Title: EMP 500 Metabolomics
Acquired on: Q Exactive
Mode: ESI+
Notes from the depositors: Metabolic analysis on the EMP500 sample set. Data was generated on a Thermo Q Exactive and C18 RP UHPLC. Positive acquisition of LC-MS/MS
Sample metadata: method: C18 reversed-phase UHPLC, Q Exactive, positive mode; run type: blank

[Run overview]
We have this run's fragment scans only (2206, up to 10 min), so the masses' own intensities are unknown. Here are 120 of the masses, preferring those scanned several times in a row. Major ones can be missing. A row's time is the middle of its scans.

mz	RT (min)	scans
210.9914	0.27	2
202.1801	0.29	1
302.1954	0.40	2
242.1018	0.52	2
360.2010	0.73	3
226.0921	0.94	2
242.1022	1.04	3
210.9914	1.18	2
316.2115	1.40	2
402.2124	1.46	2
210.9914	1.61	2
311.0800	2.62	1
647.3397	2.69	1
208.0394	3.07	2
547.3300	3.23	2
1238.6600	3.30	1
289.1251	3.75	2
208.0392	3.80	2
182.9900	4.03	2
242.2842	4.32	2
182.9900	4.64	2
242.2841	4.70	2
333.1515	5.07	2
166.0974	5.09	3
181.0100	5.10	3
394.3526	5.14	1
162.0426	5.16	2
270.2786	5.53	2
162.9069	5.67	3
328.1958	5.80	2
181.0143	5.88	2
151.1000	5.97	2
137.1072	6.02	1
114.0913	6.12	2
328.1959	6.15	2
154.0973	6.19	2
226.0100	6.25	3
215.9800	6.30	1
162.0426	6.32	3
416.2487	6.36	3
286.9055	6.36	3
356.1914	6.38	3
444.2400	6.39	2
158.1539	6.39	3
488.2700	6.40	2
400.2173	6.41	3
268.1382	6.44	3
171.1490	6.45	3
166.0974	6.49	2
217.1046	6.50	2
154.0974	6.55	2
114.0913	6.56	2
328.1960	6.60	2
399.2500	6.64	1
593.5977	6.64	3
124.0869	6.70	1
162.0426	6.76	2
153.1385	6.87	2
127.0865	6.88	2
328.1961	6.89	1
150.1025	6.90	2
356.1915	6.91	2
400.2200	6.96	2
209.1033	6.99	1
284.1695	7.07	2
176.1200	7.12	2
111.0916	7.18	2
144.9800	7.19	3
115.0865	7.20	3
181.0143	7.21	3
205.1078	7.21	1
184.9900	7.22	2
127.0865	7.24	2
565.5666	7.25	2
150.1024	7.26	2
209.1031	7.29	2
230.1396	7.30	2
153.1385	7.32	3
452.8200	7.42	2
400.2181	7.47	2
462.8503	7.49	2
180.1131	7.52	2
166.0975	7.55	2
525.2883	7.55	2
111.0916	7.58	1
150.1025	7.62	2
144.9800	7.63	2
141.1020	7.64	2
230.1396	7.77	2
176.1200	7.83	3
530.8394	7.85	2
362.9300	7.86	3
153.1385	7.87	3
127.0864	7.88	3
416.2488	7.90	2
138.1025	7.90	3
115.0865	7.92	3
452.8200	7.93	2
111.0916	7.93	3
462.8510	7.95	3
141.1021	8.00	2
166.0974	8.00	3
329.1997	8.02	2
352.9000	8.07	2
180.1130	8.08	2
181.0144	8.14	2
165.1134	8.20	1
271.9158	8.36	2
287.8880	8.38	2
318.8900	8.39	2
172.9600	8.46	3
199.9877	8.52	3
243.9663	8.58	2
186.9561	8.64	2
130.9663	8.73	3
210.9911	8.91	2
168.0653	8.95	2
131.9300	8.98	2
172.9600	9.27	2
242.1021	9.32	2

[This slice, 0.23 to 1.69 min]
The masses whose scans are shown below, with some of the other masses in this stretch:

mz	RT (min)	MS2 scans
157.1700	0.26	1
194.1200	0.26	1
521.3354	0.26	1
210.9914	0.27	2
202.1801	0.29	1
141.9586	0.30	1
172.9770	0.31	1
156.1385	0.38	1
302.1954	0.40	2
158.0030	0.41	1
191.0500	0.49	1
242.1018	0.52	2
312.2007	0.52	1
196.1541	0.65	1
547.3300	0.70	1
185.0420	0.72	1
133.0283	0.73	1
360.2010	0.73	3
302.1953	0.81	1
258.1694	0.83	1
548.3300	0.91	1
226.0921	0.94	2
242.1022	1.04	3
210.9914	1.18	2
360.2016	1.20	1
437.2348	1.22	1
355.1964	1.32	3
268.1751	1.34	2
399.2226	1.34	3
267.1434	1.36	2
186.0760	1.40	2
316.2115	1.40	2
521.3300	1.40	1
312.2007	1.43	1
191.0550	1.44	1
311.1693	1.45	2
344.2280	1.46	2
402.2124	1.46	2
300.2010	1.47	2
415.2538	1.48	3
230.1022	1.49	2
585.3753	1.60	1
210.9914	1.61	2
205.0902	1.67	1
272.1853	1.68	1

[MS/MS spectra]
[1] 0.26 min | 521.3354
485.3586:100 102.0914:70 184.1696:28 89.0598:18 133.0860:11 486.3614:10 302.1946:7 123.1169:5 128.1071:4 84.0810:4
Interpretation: Tentative composition C22H50NO12+. The selected precursor is its M+1 isotope peak.

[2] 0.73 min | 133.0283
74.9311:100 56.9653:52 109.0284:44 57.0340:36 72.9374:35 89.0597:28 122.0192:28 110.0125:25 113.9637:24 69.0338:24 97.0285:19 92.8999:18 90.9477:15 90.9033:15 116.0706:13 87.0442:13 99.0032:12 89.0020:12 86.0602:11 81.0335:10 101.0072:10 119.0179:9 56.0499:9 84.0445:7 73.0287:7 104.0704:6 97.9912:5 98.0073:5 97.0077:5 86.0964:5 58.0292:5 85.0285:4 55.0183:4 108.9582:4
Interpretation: Tentative composition C8H5O2+. This ion alone may not settle the call. Much of the strong signal is not assigned to this ion.

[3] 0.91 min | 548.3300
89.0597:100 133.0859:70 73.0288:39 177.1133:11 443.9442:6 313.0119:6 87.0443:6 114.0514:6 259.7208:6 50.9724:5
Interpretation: Ion C23H50NO13+, likely [M+NH4]+ of C23H46O13; structure open.
Structure candidates for C23H46O13 [M+NH4]+, most likely first:
- O=C(O)CCOCCOCCOCCOCCOCCOCCOCCOCCOCCOCCO (0.24)
- COC(=O)COCCOCCOCCOCCOCCOCCOCCOCCOCCOCCO (0.19)
- something else (0.57)
Peaks:
- m/z 73.0288 C3H5O2+
- m/z 87.0443 C4H7O2+
- m/z 89.0597 C4H9O2+

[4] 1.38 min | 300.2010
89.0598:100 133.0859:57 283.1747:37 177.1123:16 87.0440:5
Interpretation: Best structure, with high confidence: Hexaethylene glycol, OCCOCCOCCOCCOCCOCCO (C12H26O7, [M+NH4]+). Likely class: Organooxygen compounds.
Structure candidates for C12H26O7 [M+NH4]+, most likely first:
- Hexaethylene glycol, OCCOCCOCCOCCOCCOCCO (0.95)
- something else (0.05)
Peaks:
- m/z 87.0440 C4H7O2+
- m/z 89.0598 C4H9O2+ from *CCOCCO
- m/z 283.1747 C12H27O7+

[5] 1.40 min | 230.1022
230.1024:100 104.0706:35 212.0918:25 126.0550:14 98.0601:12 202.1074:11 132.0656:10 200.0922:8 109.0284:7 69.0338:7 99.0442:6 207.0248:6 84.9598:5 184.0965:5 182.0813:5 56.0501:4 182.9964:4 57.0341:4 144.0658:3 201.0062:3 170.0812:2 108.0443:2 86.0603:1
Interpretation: Ion formula C10H16NO5+; adduct and structure open.
Peaks:
- m/z 56.0501 C3H6N+
- m/z 57.0341 C3H5O+
- m/z 69.0338 C4H5O+
- m/z 86.0603 C4H8NO+
- m/z 98.0601 C5H8NO+
- m/z 99.0442 C5H7O2+
- m/z 104.0706 C4H10NO2+
- m/z 108.0443 C6H6NO+
- m/z 109.0284 C6H5O2+
- m/z 126.0550 C6H8NO2+
- m/z 132.0656 C5H10NO3+
- m/z 144.0658 C6H10NO3+
- m/z 170.0812 C8H12NO3+
- m/z 182.0813 C9H12NO3+
- m/z 184.0965 C9H14NO3+
- m/z 200.0922 C9H14NO4+
- m/z 202.1074 C9H16NO4+
- m/z 212.0918 C10H14NO4+
- m/z 230.1024 C10H16NO5+ precursor

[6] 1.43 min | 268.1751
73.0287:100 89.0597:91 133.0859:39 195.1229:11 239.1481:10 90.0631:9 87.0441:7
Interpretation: Ion C11H26NO6+, likely [M+NH4]+ of C11H22O6; structure open.
Structure candidates for C11H22O6 [M+NH4]+, most likely first:
- CCOCCOCCOCCOCCOC=O (in silico) (0.10)
- 3-[2-[2-[2-(2-hydroxyethoxy)ethoxy]ethoxy]ethoxy]propanal, O=CCCOCCOCCOCCOCCO (0.09)
- 2-[2-[2-[2-(oxiran-2-ylmethoxy)ethoxy]ethoxy]ethoxy]ethanol, OCCOCCOCCOCCOCC1CO1 (0.04)
- something else (0.77)
Peaks:
- m/z 73.0287 C3H5O2+
- m/z 87.0441 C4H7O2+
- m/z 89.0597 C4H9O2+
- m/z 195.1229 C8H19O5+
- m/z 239.1481 C10H23O6+

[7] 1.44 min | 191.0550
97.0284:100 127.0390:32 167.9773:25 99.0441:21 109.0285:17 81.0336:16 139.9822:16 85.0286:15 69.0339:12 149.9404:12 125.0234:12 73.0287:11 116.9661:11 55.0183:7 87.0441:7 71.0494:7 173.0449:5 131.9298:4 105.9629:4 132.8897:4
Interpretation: Ion formula C7H11O6+; adduct and structure open.
Peaks:
- m/z 55.0183 C3H3O+
- m/z 69.0339 C4H5O+
- m/z 71.0494 C4H7O+
- m/z 73.0287 C3H5O2+
- m/z 81.0336 C5H5O+
- m/z 85.0286 C4H5O2+
- m/z 87.0441 C4H7O2+
- m/z 97.0284 C5H5O2+
- m/z 99.0441 C5H7O2+
- m/z 109.0285 C6H5O2+
- m/z 125.0234 C6H5O3+
- m/z 127.0390 C6H7O3+
- m/z 173.0449 C7H9O5+

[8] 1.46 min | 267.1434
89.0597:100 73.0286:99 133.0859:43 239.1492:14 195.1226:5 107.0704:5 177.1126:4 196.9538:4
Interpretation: Ion C11H23O7+, likely [M+H]+ of C11H22O7; structure open.
Structure candidates for C11H22O7 [M+H]+, most likely first:
- O=COCCOCCOCCOCCOCCO (in silico) (0.22)
- something else (0.78)
Peaks:
- m/z 73.0286 C3H5O2+
- m/z 89.0597 C4H9O2+
- m/z 107.0704 C4H11O3+
- m/z 177.1126 C8H17O4+
- m/z 195.1226 C8H19O5+
- m/z 239.1492 C10H23O6+

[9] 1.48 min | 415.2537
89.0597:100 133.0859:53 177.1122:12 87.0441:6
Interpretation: Formula C18H38O10, ion [M+H]+. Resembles Nonaethylene glycol (OCCOCCOCCOCCOCCOCCOCCOCCOCCO) but not peak for peak; possibly an isomer.
Peaks:
- m/z 87.0441 C4H7O2+
- m/z 89.0597 C4H9O2+
- m/z 177.1122 C8H17O4+

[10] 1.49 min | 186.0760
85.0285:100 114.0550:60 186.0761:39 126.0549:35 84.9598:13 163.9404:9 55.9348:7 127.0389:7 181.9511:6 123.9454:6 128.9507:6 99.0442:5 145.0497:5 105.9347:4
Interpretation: Ion formula C8H12NO4+; adduct and structure open.
Peaks:
- m/z 85.0285 C4H5O2+
- m/z 99.0442 C5H7O2+
- m/z 114.0550 C5H8NO2+
- m/z 126.0549 C6H8NO2+
- m/z 127.0389 C6H7O3+
- m/z 145.0497 C6H9O4+
- m/z 186.0761 C8H12NO4+ precursor

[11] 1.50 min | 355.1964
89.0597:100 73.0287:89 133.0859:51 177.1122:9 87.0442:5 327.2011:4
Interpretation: Ion C15H31O9+, likely [M+H]+ of C15H30O9; structure open.
Structure candidates for C15H30O9 [M+H]+, most likely first:
- O=COCCOCCOCCOCCOCCOCCOCCO (in silico) (0.22)
- something else (0.78)
Peaks:
- m/z 73.0287 C3H5O2+
- m/z 87.0442 C4H7O2+
- m/z 89.0597 C4H9O2+
- m/z 177.1122 C8H17O4+
- m/z 327.2011 C14H31O8+

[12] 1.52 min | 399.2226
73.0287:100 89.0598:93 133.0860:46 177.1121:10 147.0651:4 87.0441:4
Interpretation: Ion C17H35O10+, likely [M+H]+ of C17H34O10; structure open.
Structure candidates for C17H34O10 [M+H]+, most likely first:
- O=COCCOCCOCCOCCOCCOCCOCCOCCO (in silico) (0.17)
- O=C(O)CCOCCOCCOCCOCCOCCOCCOCCO (0.15)
- something else (0.68)
Peaks:
- m/z 73.0287 C3H5O2+
- m/z 87.0441 C4H7O2+
- m/z 89.0598 C4H9O2+
- m/z 147.0651 C6H11O4+
- m/z 177.1121 C8H17O4+

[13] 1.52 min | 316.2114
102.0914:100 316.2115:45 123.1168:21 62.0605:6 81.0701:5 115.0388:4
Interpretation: Ion C16H30NO5+, likely [M+H]+ of C16H29NO5; structure open.
Structure candidates for C16H29NO5 [M+H]+, most likely first:
- COC(=O)CCC(=O)OCCN1C(C)(C)CC(O)CC1(C)C (0.11)
- CC1(C)CC(OC(=O)CCCC(=O)O)CC(C)(C)N1CCO (in silico) (0.03)
- COC(=O)CCC(=O)OC1CC(C)(C)N(CCO)C(C)(C)C1 (in silico) (0.03)
- something else (0.83)
Peaks:
- m/z 62.0605 C2H8NO+
- m/z 81.0701 C6H9+
- m/z 102.0914 C5H12NO+
- m/z 115.0388 C5H7O3+
- m/z 123.1168 C9H15+
- m/z 316.2115 C16H30NO5+ precursor

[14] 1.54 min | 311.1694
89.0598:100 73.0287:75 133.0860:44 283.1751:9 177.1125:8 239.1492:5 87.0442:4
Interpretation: Ion C13H27O8+, likely [M+H]+ of C13H26O8; structure open.
Structure candidates for C13H26O8 [M+H]+, most likely first:
- O=COCCOCCOCCOCCOCCOCCO (0.58)
- O=C(O)CCOCCOCCOCCOCCOCCO (0.03)
- something else (0.39)
Peaks:
- m/z 73.0287 C3H5O2+
- m/z 87.0442 C4H7O2+
- m/z 89.0598 C4H9O2+
- m/z 177.1125 C8H17O4+
- m/z 239.1492 C10H23O6+
- m/z 283.1751 C12H27O7+

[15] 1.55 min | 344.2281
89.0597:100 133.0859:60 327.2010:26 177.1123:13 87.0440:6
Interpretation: Best structure, with high confidence: heptaethylene glycol, OCCOCCOCCOCCOCCOCCOCCO (C14H30O8, [M+NH4]+).
Structure candidates for C14H30O8 [M+NH4]+, most likely first:
- heptaethylene glycol, OCCOCCOCCOCCOCCOCCOCCO (0.96)
- something else (0.04)
Peaks:
- m/z 87.0440 C4H7O2+
- m/z 89.0597 C4H9O2+ from *CCOCCO
- m/z 177.1123 C8H17O4+ from *CCOCCOCCOCCO
- m/z 327.2010 C14H31O8+

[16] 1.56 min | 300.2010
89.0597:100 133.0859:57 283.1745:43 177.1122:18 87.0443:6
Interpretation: Best structure, with high confidence: Hexaethylene glycol, OCCOCCOCCOCCOCCOCCO (C12H26O7, [M+NH4]+).
Structure candidates for C12H26O7 [M+NH4]+, most likely first:
- Hexaethylene glycol, OCCOCCOCCOCCOCCOCCO (0.95)
- something else (0.05)
Peaks:
- m/z 87.0443 C4H7O2+
- m/z 89.0597 C4H9O2+ from *CCOCCO
- m/z 283.1745 C12H27O7+

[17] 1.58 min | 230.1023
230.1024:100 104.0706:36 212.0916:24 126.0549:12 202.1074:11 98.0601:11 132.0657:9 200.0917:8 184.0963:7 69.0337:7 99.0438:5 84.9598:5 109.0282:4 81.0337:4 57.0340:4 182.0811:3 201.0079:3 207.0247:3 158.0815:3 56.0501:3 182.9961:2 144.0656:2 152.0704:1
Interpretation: Ion formula C10H16NO5+; adduct and structure open.
Peaks:
- m/z 56.0501 C3H6N+
- m/z 57.0340 C3H5O+
- m/z 69.0337 C4H5O+
- m/z 81.0337 C5H5O+
- m/z 98.0601 C5H8NO+
- m/z 99.0438 C5H7O2+
- m/z 104.0706 C4H10NO2+
- m/z 109.0282 C6H5O2+
- m/z 126.0549 C6H8NO2+
- m/z 132.0657 C5H10NO3+
- m/z 144.0656 C6H10NO3+
- m/z 152.0704 C8H10NO2+
- m/z 158.0815 C7H12NO3+
- m/z 182.0811 C9H12NO3+
- m/z 184.0963 C9H14NO3+
- m/z 200.0917 C9H14NO4+
- m/z 202.1074 C9H16NO4+
- m/z 212.0916 C10H14NO4+
- m/z 230.1024 C10H16NO5+ precursor

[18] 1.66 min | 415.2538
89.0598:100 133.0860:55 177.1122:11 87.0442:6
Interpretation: Formula C18H38O10, ion [M+H]+. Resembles Nonaethylene glycol (OCCOCCOCCOCCOCCOCCOCCOCCOCCO) but not peak for peak; possibly an isomer.
Peaks:
- m/z 87.0442 C4H7O2+
- m/z 89.0598 C4H9O2+
- m/z 177.1122 C8H17O4+

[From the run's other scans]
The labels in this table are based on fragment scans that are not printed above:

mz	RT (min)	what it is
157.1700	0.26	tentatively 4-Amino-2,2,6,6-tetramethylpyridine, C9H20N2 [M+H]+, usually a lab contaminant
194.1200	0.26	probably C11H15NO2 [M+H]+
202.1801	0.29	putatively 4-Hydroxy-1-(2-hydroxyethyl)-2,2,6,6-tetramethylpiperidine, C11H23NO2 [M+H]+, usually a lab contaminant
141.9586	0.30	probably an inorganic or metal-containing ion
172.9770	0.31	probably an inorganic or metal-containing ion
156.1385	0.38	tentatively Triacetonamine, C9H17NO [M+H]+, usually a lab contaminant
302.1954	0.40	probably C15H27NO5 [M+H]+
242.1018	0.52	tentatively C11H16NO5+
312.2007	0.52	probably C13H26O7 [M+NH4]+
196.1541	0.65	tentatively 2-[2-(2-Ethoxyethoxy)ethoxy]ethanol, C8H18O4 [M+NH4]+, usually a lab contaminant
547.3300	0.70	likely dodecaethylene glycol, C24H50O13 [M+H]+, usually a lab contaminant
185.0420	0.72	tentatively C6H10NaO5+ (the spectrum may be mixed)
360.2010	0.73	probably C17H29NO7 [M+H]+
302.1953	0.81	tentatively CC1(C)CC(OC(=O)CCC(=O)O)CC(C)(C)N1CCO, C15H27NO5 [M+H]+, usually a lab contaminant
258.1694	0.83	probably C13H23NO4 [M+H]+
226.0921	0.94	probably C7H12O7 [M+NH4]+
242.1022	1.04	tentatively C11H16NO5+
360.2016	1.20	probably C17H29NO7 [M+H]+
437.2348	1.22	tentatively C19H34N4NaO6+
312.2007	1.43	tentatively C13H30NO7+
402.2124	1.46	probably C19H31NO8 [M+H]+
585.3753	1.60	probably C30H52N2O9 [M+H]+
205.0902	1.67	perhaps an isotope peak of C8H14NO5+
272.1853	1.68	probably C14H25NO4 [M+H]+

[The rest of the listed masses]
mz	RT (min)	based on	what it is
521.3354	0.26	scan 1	perhaps an isotope peak of C22H50NO12+
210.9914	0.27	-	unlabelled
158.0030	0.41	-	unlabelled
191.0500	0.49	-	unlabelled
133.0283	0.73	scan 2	tentatively C8H5O2+ (the spectrum may be mixed)
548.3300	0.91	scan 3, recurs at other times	probably C23H46O13 [M+NH4]+ (perhaps background, or a peak's tail)
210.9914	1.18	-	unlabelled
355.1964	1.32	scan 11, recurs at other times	probably C15H30O9 [M+H]+ (perhaps background, or a peak's tail)
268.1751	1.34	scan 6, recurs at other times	probably C11H22O6 [M+NH4]+ (perhaps background, or a peak's tail)
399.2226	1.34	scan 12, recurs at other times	probably C17H34O10 [M+H]+ (perhaps background, or a peak's tail)
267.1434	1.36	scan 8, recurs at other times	probably C11H22O7 [M+H]+ (perhaps background, or a peak's tail)
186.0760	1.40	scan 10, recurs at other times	C8H12NO4+ (perhaps background, or a peak's tail)
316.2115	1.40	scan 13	probably C16H29NO5 [M+H]+
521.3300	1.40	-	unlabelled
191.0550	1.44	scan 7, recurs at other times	C7H11O6+ (perhaps background, or a peak's tail)
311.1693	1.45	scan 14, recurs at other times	probably C13H26O8 [M+H]+ (perhaps background, or a peak's tail)
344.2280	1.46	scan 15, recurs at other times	heptaethylene glycol, C14H30O8 [M+NH4]+, usually a lab contaminant (perhaps background, or a peak's tail)
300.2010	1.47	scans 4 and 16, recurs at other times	Hexaethylene glycol, C12H26O7 [M+NH4]+, usually a lab contaminant (perhaps background, or a peak's tail)
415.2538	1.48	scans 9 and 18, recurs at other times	tentatively Nonaethylene glycol or an isomer, C18H38O10 [M+H]+, usually a lab contaminant (perhaps background, or a peak's tail)
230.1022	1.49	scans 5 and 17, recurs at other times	C10H16NO5+ (perhaps background, or a peak's tail)
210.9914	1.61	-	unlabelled